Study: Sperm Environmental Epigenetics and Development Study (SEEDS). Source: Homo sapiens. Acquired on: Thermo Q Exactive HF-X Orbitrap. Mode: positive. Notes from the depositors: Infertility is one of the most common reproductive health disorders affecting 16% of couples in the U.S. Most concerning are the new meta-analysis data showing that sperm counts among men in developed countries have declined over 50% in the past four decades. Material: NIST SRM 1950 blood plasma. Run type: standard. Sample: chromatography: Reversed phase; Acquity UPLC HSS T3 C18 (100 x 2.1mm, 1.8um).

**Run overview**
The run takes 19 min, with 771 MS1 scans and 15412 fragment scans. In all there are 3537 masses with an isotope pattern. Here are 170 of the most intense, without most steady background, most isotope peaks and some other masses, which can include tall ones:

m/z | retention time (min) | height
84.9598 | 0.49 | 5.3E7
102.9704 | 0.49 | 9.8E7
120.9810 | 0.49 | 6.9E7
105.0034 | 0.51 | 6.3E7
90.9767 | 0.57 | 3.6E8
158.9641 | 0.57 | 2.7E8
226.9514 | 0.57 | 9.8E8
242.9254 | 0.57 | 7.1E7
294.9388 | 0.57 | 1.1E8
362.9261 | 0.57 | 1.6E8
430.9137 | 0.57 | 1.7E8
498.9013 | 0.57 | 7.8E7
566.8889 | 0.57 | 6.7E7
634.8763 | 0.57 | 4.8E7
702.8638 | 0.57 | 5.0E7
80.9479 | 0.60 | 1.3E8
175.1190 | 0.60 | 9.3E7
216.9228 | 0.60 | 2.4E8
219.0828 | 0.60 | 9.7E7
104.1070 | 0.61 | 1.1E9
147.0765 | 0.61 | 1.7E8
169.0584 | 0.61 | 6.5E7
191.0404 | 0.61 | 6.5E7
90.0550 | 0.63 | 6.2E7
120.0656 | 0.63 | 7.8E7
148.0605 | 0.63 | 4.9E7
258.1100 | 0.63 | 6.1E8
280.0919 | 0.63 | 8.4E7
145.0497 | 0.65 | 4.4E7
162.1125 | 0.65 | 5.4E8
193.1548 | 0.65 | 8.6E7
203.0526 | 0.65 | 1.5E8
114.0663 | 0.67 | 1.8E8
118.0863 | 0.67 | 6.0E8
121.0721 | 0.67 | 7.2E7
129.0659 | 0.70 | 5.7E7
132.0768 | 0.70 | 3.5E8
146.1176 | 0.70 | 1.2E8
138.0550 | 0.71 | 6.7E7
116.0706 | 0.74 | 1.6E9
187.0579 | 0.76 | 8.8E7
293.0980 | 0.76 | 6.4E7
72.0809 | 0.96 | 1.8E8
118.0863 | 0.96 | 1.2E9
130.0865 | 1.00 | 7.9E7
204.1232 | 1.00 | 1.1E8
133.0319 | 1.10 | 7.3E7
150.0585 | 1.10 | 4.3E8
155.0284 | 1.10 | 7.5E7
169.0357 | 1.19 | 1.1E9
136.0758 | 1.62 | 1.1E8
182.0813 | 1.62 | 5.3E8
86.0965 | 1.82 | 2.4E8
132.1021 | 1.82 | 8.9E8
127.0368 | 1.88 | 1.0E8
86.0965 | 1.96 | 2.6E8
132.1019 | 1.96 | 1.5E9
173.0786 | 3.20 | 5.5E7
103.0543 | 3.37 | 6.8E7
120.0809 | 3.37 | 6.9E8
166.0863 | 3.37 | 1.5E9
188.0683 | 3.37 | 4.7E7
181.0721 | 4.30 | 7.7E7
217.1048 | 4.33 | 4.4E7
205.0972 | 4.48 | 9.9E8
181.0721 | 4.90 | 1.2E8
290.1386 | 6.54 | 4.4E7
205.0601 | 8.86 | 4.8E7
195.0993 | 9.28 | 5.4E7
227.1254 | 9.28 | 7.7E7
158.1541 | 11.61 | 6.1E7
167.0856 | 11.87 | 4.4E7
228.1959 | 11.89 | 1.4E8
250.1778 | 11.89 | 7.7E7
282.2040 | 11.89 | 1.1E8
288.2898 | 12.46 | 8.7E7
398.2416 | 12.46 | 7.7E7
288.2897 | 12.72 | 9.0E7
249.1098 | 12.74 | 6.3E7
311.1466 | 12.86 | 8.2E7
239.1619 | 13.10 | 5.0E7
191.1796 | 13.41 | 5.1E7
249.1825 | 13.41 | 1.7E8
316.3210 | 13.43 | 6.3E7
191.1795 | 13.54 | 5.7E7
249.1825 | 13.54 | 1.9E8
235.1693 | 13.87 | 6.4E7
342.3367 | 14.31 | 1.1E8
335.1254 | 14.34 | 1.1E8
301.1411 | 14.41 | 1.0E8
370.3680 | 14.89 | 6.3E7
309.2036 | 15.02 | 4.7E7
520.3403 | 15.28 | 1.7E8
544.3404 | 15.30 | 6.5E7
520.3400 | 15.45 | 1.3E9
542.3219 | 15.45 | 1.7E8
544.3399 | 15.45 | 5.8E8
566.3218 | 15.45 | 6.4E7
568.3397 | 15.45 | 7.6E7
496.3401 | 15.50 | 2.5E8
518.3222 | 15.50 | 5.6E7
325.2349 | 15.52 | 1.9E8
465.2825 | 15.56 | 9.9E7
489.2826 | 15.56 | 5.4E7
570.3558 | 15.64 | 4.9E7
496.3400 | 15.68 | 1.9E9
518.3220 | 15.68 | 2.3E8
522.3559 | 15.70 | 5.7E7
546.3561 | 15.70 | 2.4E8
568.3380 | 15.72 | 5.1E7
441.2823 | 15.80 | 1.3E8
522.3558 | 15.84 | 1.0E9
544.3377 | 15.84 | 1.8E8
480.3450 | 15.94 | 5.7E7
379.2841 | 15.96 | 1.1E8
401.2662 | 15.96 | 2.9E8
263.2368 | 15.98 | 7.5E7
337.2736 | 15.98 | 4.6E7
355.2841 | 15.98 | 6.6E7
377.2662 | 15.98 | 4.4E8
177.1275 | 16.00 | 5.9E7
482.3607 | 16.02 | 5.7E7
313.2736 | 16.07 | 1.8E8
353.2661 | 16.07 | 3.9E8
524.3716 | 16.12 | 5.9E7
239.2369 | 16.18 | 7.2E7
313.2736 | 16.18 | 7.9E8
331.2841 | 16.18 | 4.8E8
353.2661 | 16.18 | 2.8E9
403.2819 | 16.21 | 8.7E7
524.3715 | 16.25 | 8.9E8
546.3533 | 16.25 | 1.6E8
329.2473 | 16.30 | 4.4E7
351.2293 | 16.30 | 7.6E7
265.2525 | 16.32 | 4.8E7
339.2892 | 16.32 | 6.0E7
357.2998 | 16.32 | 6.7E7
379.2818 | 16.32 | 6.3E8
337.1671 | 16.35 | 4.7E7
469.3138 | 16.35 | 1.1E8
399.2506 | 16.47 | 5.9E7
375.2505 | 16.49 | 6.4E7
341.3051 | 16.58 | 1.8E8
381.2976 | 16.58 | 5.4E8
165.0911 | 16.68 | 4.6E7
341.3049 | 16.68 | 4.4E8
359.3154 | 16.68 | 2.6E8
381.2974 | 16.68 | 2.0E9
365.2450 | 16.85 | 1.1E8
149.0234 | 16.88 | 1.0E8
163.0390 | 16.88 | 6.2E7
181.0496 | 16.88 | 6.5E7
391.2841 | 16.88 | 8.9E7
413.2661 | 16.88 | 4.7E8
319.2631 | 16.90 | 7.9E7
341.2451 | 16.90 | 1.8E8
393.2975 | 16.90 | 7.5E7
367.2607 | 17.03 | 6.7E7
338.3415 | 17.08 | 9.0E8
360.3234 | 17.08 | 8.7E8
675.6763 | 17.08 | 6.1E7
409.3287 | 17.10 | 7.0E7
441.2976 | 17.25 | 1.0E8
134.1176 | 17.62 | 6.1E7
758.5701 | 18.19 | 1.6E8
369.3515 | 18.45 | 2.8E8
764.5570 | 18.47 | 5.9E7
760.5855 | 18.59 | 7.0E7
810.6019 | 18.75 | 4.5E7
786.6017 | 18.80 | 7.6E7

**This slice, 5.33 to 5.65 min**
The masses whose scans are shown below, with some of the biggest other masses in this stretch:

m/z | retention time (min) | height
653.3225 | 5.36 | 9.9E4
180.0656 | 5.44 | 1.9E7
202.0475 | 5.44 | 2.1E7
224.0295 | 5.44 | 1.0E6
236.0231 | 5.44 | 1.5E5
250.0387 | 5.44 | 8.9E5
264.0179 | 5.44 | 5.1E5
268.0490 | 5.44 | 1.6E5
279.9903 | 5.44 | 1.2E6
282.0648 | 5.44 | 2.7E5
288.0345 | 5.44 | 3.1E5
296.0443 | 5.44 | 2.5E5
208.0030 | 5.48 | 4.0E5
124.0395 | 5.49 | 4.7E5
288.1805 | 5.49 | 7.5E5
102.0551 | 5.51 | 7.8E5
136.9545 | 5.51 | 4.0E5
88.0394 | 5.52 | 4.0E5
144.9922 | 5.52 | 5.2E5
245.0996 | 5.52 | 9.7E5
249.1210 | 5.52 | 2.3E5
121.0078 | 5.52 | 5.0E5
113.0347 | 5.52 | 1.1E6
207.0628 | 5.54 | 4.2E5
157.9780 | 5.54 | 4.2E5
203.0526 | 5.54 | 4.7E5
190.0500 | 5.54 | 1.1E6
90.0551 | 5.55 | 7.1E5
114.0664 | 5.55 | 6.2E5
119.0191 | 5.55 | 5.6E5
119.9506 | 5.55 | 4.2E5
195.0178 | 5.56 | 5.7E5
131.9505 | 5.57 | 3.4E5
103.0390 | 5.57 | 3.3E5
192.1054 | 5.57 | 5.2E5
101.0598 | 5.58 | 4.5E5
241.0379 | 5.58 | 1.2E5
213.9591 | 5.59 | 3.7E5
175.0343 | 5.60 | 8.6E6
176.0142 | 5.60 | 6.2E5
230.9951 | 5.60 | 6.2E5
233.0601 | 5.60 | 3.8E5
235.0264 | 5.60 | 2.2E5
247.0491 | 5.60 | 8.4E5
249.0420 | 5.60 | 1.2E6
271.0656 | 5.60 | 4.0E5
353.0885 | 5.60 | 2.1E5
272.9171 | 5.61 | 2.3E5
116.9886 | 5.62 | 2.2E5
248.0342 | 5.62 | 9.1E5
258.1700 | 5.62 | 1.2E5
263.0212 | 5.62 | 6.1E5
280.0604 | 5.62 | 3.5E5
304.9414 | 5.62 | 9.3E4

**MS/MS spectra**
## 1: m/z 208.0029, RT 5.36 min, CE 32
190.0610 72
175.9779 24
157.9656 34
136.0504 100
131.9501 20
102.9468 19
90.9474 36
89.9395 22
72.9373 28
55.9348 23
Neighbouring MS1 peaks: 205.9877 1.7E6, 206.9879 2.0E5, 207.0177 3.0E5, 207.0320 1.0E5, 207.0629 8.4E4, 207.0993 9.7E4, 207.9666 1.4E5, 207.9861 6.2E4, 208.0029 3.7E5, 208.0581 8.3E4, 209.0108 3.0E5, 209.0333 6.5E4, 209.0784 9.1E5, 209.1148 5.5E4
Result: Reads as inorganic or metal-containing ion. Confidence 0.80.

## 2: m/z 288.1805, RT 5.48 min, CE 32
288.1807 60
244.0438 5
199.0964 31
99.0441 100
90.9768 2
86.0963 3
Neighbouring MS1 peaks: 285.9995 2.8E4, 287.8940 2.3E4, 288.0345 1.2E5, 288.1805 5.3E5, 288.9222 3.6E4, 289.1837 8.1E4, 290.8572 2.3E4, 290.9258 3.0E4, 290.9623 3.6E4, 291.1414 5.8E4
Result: Best ion formula, uncertain: C14H26NO5+. Confidence 0.74.
Assigned peaks:
  m/z 99.0441 C5H7O2+ (loss of C9H19NO3)
  m/z 199.0964 C10H15O4+ (loss of C4H11NO)
  m/z 288.1807 C14H26NO5+ precursor

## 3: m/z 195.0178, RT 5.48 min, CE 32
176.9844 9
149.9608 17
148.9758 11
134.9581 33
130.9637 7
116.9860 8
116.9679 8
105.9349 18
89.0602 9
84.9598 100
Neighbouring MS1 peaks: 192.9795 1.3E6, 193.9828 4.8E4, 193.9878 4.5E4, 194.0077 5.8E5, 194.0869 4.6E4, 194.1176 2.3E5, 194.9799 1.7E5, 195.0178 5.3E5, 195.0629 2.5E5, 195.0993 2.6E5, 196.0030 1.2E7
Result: Reads as inorganic or metal-containing ion. Confidence 0.80. The spectrum may be mixed.

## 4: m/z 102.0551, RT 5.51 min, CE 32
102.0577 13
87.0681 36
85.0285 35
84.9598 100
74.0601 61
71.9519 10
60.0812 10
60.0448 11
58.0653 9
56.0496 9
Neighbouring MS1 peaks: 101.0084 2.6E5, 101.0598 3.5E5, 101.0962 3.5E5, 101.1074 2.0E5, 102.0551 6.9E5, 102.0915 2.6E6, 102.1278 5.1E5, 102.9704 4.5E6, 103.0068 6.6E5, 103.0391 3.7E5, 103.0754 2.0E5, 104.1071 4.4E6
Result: Ion C4H8NO2+, likely [M+H]+ of C4H7NO2; structure open. The spectrum may be mixed.

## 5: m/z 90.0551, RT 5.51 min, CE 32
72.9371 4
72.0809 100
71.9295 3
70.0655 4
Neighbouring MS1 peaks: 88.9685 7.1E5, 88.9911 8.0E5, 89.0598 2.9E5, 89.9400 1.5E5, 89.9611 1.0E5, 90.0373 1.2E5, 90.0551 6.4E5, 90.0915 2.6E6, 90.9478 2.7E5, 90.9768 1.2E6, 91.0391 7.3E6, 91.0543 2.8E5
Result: Best ion formula, uncertain: C3H8NO2+. Much of the strong signal is not assigned to this ion. The spectrum may be mixed.

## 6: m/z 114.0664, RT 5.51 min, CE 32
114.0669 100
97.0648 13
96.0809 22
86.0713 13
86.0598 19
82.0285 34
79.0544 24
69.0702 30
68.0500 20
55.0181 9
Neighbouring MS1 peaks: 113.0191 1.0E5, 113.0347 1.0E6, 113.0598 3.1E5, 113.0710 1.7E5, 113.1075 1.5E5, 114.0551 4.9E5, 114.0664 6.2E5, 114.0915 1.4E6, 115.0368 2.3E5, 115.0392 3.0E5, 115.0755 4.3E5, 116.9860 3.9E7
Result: Composition C4H8N3O+; not identified further. The spectrum may be mixed.

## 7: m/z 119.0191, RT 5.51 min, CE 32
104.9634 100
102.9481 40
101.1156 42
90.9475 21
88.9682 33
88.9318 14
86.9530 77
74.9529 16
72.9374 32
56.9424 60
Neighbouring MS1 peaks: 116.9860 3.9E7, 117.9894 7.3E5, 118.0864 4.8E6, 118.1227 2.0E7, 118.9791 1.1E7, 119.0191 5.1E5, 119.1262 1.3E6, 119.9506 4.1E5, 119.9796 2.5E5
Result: Reads as inorganic or metal-containing ion. Confidence 0.80. The spectrum may be mixed.

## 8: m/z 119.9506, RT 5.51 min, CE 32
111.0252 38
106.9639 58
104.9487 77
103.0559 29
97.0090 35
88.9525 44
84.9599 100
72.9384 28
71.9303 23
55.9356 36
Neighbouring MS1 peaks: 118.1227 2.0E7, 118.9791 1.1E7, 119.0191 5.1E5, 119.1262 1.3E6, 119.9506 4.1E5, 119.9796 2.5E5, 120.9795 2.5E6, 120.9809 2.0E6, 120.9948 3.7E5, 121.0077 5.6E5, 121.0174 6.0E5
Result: Reads as inorganic or metal-containing ion. Confidence 0.80. The spectrum may be mixed.

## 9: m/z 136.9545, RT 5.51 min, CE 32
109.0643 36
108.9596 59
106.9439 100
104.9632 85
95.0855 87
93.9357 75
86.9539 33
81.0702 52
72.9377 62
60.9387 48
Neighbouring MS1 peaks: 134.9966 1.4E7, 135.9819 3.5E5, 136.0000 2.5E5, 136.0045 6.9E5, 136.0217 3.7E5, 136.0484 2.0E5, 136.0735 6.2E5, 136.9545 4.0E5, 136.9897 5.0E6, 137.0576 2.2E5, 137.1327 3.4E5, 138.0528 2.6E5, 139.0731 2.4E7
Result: Reads as inorganic or metal-containing ion. Confidence 0.80. The spectrum may be mixed.

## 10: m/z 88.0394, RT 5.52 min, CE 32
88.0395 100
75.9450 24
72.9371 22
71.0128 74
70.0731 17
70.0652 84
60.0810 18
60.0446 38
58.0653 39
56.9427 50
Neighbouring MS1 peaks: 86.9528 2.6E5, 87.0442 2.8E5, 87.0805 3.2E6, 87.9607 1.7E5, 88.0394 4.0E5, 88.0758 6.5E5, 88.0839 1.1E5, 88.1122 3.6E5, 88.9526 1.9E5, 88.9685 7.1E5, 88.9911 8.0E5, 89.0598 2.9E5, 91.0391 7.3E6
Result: Ion C3H6NO2+, likely [M+H]+ of C3H5NO2; structure open. The spectrum may be mixed.

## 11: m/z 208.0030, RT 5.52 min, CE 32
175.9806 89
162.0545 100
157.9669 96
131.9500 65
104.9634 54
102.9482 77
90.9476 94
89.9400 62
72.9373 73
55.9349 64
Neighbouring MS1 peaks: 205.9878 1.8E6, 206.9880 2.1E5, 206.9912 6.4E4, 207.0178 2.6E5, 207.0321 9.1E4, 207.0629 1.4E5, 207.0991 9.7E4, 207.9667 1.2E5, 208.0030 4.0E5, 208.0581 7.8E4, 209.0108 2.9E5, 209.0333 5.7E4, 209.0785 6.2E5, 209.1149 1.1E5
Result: Reads as inorganic or metal-containing ion. Confidence 0.80.

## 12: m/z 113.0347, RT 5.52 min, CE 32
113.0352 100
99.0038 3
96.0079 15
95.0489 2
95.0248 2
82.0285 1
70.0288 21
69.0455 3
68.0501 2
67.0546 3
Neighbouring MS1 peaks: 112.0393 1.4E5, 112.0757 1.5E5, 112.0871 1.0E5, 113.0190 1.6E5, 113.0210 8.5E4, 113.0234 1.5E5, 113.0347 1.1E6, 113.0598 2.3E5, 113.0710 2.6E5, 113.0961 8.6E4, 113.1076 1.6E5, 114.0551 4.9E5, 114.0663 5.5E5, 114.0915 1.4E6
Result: Tentatively Uracil, O=c1cc[nH]c(=O)[nH]1 (C4H4N2O2, [M+H]+). Confidence 0.66. The spectrum may be mixed.
Assigned peaks:
  m/z 69.0455 C3H5N2+ (loss of CO2)
  m/z 70.0288 C3H4NO+ (loss of HNCO)
  m/z 95.0248 C4H3N2O+ (loss of H2O)
  m/z 96.0079 C4H2NO2+ (loss of NH3)
  m/z 113.0352 C4H5N2O2+ precursor
Possible structures for C4H4N2O2 [M+H]+ (probability):
  Uracil, O=c1cc[nH]c(=O)[nH]1, p=66%
  something else, p=34%

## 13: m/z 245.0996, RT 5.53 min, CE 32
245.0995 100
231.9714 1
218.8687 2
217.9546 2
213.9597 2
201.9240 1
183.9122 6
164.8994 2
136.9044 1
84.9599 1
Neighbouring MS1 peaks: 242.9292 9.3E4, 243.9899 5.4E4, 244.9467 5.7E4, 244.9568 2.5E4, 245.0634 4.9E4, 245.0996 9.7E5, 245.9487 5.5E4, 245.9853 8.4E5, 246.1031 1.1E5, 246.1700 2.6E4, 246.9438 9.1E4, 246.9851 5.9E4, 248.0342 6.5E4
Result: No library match. No formula scored well.

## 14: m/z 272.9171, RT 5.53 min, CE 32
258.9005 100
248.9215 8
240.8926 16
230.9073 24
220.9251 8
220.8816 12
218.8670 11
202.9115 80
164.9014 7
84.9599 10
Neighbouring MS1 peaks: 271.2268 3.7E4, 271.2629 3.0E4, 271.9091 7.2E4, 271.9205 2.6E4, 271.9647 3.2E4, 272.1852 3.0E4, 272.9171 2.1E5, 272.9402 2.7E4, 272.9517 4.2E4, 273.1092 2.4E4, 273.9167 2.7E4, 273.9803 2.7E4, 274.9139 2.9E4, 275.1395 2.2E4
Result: Reads as inorganic or metal-containing ion. Confidence 0.80.

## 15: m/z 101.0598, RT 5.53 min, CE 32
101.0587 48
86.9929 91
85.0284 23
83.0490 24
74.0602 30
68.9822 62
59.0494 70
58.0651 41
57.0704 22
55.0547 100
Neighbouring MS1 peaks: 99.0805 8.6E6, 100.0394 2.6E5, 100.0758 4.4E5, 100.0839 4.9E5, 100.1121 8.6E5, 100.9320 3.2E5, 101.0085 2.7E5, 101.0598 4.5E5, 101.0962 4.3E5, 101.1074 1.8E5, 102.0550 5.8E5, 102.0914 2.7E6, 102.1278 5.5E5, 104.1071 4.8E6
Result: Tentatively Acetylacetone, CC(=O)CC(C)=O (C5H8O2, [M+H]+). The spectrum may be mixed.

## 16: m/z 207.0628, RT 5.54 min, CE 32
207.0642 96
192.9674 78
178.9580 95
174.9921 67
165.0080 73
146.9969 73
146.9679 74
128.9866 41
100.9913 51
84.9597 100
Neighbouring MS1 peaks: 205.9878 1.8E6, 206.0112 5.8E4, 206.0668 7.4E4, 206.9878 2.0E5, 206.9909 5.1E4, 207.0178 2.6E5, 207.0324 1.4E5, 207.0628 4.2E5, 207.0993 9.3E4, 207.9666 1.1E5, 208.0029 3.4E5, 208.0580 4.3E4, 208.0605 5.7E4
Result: Best ion formula, uncertain: C9H12NaO4+. The call may need more than this one scan. Much of the strong signal is not assigned to this ion. The spectrum may be mixed.

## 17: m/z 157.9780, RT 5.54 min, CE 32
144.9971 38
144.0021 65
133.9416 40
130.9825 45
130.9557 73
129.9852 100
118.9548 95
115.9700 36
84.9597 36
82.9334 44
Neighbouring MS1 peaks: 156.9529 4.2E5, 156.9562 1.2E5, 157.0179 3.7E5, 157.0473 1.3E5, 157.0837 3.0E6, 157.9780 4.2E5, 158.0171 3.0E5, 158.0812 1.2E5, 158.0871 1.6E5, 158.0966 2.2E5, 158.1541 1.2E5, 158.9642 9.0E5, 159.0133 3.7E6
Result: Reads as inorganic or metal-containing ion. Confidence 0.80. The spectrum may be mixed.

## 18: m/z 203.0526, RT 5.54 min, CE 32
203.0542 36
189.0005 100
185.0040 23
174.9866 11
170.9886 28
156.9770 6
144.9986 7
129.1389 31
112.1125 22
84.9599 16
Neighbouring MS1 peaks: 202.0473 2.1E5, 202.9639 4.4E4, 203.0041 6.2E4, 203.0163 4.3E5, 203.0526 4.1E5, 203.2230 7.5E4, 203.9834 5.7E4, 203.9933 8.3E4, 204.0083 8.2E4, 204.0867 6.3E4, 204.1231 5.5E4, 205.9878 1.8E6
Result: Best ion formula, uncertain: C6H12NaO6+. The call may need more than this one scan. Much of the strong signal is not assigned to this ion. The spectrum may be mixed.

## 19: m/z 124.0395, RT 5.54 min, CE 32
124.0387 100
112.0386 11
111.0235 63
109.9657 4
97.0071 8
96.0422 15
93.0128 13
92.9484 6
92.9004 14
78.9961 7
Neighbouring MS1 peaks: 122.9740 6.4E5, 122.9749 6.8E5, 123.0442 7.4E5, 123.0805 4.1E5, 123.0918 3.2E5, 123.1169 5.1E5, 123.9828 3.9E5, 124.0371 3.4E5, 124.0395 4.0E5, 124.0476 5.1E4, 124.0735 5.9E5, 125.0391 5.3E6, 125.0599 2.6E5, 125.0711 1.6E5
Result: Composition C6H6NO2+; not identified further. Possibly formed in the source. The spectrum may be mixed.

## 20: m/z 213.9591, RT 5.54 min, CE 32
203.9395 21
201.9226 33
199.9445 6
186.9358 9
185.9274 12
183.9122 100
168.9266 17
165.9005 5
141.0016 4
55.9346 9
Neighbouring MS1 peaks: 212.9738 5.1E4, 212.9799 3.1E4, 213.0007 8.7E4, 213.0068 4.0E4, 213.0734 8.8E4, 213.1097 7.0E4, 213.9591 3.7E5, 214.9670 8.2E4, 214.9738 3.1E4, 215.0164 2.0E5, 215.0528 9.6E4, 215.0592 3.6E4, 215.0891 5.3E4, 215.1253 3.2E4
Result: Reads as inorganic or metal-containing ion. Confidence 0.80.

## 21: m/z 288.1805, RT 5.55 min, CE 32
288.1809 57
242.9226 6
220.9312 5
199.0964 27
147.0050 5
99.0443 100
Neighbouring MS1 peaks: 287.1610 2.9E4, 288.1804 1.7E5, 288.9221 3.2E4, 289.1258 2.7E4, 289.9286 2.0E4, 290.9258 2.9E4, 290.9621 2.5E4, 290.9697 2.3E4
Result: Best ion formula, uncertain: C14H26NO5+. Confidence 0.77.
Assigned peaks:
  m/z 99.0443 C5H7O2+ (loss of C9H19NO3)
  m/z 199.0964 C10H15O4+ (loss of C4H11NO)
  m/z 288.1809 C14H26NO5+ precursor

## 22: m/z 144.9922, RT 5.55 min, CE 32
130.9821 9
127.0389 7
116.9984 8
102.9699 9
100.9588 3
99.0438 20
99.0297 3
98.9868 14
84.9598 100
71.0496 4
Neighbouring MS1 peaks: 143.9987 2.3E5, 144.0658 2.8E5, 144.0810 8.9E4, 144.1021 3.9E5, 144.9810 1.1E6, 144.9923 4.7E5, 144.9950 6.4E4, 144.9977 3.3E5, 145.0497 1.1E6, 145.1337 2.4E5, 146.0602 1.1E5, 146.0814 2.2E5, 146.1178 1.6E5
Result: Reads as inorganic or metal-containing ion. Confidence 0.80. The spectrum may be mixed.

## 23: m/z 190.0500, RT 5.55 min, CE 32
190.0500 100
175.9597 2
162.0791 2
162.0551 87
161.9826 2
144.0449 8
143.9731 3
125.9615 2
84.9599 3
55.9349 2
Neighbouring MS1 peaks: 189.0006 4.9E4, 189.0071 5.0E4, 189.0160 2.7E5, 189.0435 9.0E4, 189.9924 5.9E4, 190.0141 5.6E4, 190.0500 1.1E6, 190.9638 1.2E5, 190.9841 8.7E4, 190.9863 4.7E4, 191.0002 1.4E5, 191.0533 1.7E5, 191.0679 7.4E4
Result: Ion C10H8NO3+, likely [M+H]+ of C10H7NO3; structure open. Confidence 0.82.
Assigned peaks:
  m/z 144.0449 C9H6NO+ (loss of CH2O2)
  m/z 162.0551 C9H8NO2+ (loss of CO)
  m/z 190.0500 C10H8NO3+ precursor
Possible structures for C10H7NO3 [M+H]+ (probability):
  Kynurenic acid, O=C(O)c1cc(=O)c2ccccc2[nH]1, p=23%
  8-hydroxy-2-quinolinecarboxylic acid, O=C(O)c1ccc2cccc(O)c2n1, p=7%
  something else, p=70%

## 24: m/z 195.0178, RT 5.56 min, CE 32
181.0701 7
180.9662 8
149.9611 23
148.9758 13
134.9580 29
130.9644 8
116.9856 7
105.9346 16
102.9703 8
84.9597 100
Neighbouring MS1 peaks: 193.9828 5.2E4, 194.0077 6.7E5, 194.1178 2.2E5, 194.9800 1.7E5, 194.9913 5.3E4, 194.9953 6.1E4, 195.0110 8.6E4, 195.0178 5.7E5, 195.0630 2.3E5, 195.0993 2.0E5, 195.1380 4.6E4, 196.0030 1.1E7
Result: Reads as inorganic or metal-containing ion. Confidence 0.80. The spectrum may be mixed.

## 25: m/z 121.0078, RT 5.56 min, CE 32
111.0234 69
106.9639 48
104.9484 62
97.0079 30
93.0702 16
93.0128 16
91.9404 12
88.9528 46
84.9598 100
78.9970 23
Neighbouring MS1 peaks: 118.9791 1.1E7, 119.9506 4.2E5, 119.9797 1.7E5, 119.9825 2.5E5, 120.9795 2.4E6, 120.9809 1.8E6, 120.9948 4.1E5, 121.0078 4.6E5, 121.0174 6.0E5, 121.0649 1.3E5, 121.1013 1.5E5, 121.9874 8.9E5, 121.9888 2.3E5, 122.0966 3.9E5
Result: Reads as inorganic or metal-containing ion. Confidence 0.80. The spectrum may be mixed.

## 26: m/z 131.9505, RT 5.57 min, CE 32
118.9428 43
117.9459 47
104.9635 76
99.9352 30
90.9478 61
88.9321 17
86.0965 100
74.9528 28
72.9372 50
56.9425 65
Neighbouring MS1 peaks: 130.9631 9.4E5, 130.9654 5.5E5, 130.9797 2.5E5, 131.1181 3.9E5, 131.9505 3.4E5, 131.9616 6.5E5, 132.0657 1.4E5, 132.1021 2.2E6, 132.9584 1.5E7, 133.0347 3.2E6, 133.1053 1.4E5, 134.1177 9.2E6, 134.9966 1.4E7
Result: Reads as inorganic or metal-containing ion. Confidence 0.80. The spectrum may be mixed.

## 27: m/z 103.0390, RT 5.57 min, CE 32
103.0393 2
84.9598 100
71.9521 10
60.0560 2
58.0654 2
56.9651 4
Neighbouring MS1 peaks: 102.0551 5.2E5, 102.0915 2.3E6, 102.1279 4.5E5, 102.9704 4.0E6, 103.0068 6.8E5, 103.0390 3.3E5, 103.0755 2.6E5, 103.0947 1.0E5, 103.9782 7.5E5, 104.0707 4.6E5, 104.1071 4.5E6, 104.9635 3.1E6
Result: Ion C4H7O3+, likely [M+H]+ of C4H6O3; structure open. Much of the strong signal is not assigned to this ion. The spectrum may be mixed.

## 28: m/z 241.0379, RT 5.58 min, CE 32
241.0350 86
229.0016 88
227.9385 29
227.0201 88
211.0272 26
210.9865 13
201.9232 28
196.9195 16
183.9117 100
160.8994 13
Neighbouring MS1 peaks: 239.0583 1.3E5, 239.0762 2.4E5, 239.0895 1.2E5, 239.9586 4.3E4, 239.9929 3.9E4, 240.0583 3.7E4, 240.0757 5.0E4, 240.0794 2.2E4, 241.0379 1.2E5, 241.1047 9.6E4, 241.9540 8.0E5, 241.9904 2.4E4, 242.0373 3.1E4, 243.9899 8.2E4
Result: Reads as metal adduct ion. Confidence 0.59.

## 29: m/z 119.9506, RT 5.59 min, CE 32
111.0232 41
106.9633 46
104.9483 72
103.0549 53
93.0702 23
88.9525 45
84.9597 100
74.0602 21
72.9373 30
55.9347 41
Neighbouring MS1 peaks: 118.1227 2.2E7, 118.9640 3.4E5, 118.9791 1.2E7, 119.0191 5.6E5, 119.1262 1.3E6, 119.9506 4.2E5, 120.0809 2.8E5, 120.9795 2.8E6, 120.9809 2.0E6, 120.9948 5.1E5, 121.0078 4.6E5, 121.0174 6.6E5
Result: Reads as inorganic or metal-containing ion. Confidence 0.80. The spectrum may be mixed.

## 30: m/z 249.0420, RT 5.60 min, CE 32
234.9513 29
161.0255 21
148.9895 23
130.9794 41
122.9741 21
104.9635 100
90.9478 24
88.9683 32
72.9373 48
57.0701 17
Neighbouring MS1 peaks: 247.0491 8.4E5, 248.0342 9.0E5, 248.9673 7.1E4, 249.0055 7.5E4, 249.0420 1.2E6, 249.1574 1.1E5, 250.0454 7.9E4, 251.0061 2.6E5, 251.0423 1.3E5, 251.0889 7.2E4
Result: Reads as inorganic or metal-containing ion. Confidence 0.80.

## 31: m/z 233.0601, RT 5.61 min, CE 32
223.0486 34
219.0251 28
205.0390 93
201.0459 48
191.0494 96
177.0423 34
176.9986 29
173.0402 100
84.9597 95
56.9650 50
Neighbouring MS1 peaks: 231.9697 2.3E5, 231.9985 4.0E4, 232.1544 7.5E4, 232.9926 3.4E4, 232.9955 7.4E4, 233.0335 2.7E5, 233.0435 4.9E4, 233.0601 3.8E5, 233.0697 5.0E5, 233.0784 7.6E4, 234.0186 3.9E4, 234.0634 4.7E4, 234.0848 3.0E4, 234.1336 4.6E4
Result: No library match. No formula scored well. Neutral losses: C2H2O to 191.0494, C2H4O2 to 173.0402. The spectrum may be mixed.

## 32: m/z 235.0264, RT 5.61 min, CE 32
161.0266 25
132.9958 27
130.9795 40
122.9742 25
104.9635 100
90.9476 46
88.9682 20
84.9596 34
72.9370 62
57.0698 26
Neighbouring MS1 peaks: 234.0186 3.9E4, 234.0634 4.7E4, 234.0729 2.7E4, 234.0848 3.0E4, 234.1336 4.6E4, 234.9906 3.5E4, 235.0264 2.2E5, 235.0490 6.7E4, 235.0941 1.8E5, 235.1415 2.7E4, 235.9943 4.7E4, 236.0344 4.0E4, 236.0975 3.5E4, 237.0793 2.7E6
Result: Reads as inorganic or metal-containing ion. Confidence 0.80. The spectrum may be mixed.

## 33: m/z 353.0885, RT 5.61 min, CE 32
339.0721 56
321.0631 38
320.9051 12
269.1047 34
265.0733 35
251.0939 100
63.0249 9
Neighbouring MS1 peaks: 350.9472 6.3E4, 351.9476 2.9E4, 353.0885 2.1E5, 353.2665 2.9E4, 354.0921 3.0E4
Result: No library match. Tentative formulas, best first: C17H13N4O5+ 0.23. Neutral losses: CH4O to 321.0631.

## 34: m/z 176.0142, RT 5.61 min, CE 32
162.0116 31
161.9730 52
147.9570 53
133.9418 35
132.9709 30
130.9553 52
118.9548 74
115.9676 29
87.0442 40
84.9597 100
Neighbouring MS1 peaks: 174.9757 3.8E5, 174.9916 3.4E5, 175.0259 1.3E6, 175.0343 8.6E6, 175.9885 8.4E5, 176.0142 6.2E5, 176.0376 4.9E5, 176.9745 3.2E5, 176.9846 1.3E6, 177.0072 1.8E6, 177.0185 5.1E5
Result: Reads as inorganic or metal-containing ion. Confidence 0.80. The spectrum may be mixed.

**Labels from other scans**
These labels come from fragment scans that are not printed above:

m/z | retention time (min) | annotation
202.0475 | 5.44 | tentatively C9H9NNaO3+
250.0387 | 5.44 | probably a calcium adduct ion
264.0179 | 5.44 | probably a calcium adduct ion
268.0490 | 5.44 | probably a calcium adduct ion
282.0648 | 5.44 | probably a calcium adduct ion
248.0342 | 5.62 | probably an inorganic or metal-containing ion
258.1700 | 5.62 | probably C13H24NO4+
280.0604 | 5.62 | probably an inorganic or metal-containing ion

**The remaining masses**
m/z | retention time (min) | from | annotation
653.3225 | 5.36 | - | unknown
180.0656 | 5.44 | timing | probably [M+H]+ of the molecule that gives 202.0475 (tentatively C9H9NO3)
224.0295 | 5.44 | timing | probably [M+2Na-H]+ of the molecule that gives 202.0475 (tentatively C9H9NO3)
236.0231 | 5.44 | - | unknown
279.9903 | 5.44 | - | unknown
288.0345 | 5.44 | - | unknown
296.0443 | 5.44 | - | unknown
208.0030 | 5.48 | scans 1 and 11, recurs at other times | probably an inorganic or metal-containing ion (perhaps background, or a peak's tail)
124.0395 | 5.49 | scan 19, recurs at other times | probably C6H6NO2+ (the spectrum may be mixed) (perhaps background, or a peak's tail)
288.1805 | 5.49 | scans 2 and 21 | tentatively C14H26NO5+
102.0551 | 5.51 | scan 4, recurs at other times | probably C4H7NO2 [M+H]+ (the spectrum may be mixed) (perhaps background, or a peak's tail)
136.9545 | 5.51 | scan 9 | probably an inorganic or metal-containing ion
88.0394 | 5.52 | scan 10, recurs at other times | probably C3H5NO2 [M+H]+ (the spectrum may be mixed) (perhaps background, or a peak's tail)
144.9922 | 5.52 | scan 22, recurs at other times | probably an inorganic or metal-containing ion (perhaps background, or a peak's tail)
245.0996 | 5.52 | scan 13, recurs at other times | unknown (perhaps background, or a peak's tail)
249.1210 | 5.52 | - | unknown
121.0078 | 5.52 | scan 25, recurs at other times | probably an inorganic or metal-containing ion (perhaps background, or a peak's tail)
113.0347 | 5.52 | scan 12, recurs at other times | tentatively Uracil, C4H4N2O2 [M+H]+ (the spectrum may be mixed) (perhaps background, or a peak's tail)
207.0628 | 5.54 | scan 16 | tentatively C9H12NaO4+ (the spectrum may be mixed)
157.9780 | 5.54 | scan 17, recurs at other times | probably an inorganic or metal-containing ion (perhaps background, or a peak's tail)
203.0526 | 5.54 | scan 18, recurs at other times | tentatively C6H12NaO6+ (the spectrum may be mixed) (perhaps background, or a peak's tail)
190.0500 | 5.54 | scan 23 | probably C10H7NO3 [M+H]+
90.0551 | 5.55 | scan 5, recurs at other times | tentatively C3H8NO2+ (the spectrum may be mixed) (perhaps background, or a peak's tail)
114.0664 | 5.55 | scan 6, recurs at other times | probably C4H8N3O+ (the spectrum may be mixed) (perhaps background, or a peak's tail)
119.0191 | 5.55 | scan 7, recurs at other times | probably an inorganic or metal-containing ion (perhaps background, or a peak's tail)
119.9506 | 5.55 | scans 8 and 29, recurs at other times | probably an inorganic or metal-containing ion (perhaps background, or a peak's tail)
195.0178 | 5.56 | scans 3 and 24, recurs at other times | probably an inorganic or metal-containing ion (perhaps background, or a peak's tail)
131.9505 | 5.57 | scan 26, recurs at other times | probably an inorganic or metal-containing ion (perhaps background, or a peak's tail)
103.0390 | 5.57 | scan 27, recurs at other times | probably C4H6O3 [M+H]+ (the spectrum may be mixed) (perhaps background, or a peak's tail)
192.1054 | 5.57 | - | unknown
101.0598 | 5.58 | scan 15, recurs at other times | tentatively Acetylacetone, C5H8O2 [M+H]+ (the spectrum may be mixed) (perhaps background, or a peak's tail)
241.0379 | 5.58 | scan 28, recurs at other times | probably a metal adduct ion (perhaps background, or a peak's tail)
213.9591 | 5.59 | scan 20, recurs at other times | probably an inorganic or metal-containing ion (perhaps background, or a peak's tail)
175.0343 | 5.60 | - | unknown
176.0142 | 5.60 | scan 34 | probably an inorganic or metal-containing ion
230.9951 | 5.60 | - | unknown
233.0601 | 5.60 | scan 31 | unknown
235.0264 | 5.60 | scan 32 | probably an inorganic or metal-containing ion
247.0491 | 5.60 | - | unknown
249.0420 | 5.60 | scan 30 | probably an inorganic or metal-containing ion
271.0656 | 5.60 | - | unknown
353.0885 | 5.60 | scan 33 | unknown
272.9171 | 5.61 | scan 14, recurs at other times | probably an inorganic or metal-containing ion (perhaps background, or a peak's tail)
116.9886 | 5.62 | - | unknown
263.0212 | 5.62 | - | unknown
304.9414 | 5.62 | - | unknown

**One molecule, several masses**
- At 5.44 min, 3 masses probably come from one molecule, C9H9NO3: 202.0475 [M+Na]+, 180.0656 [M+H]+ and 224.0295 [M+2Na-H]+.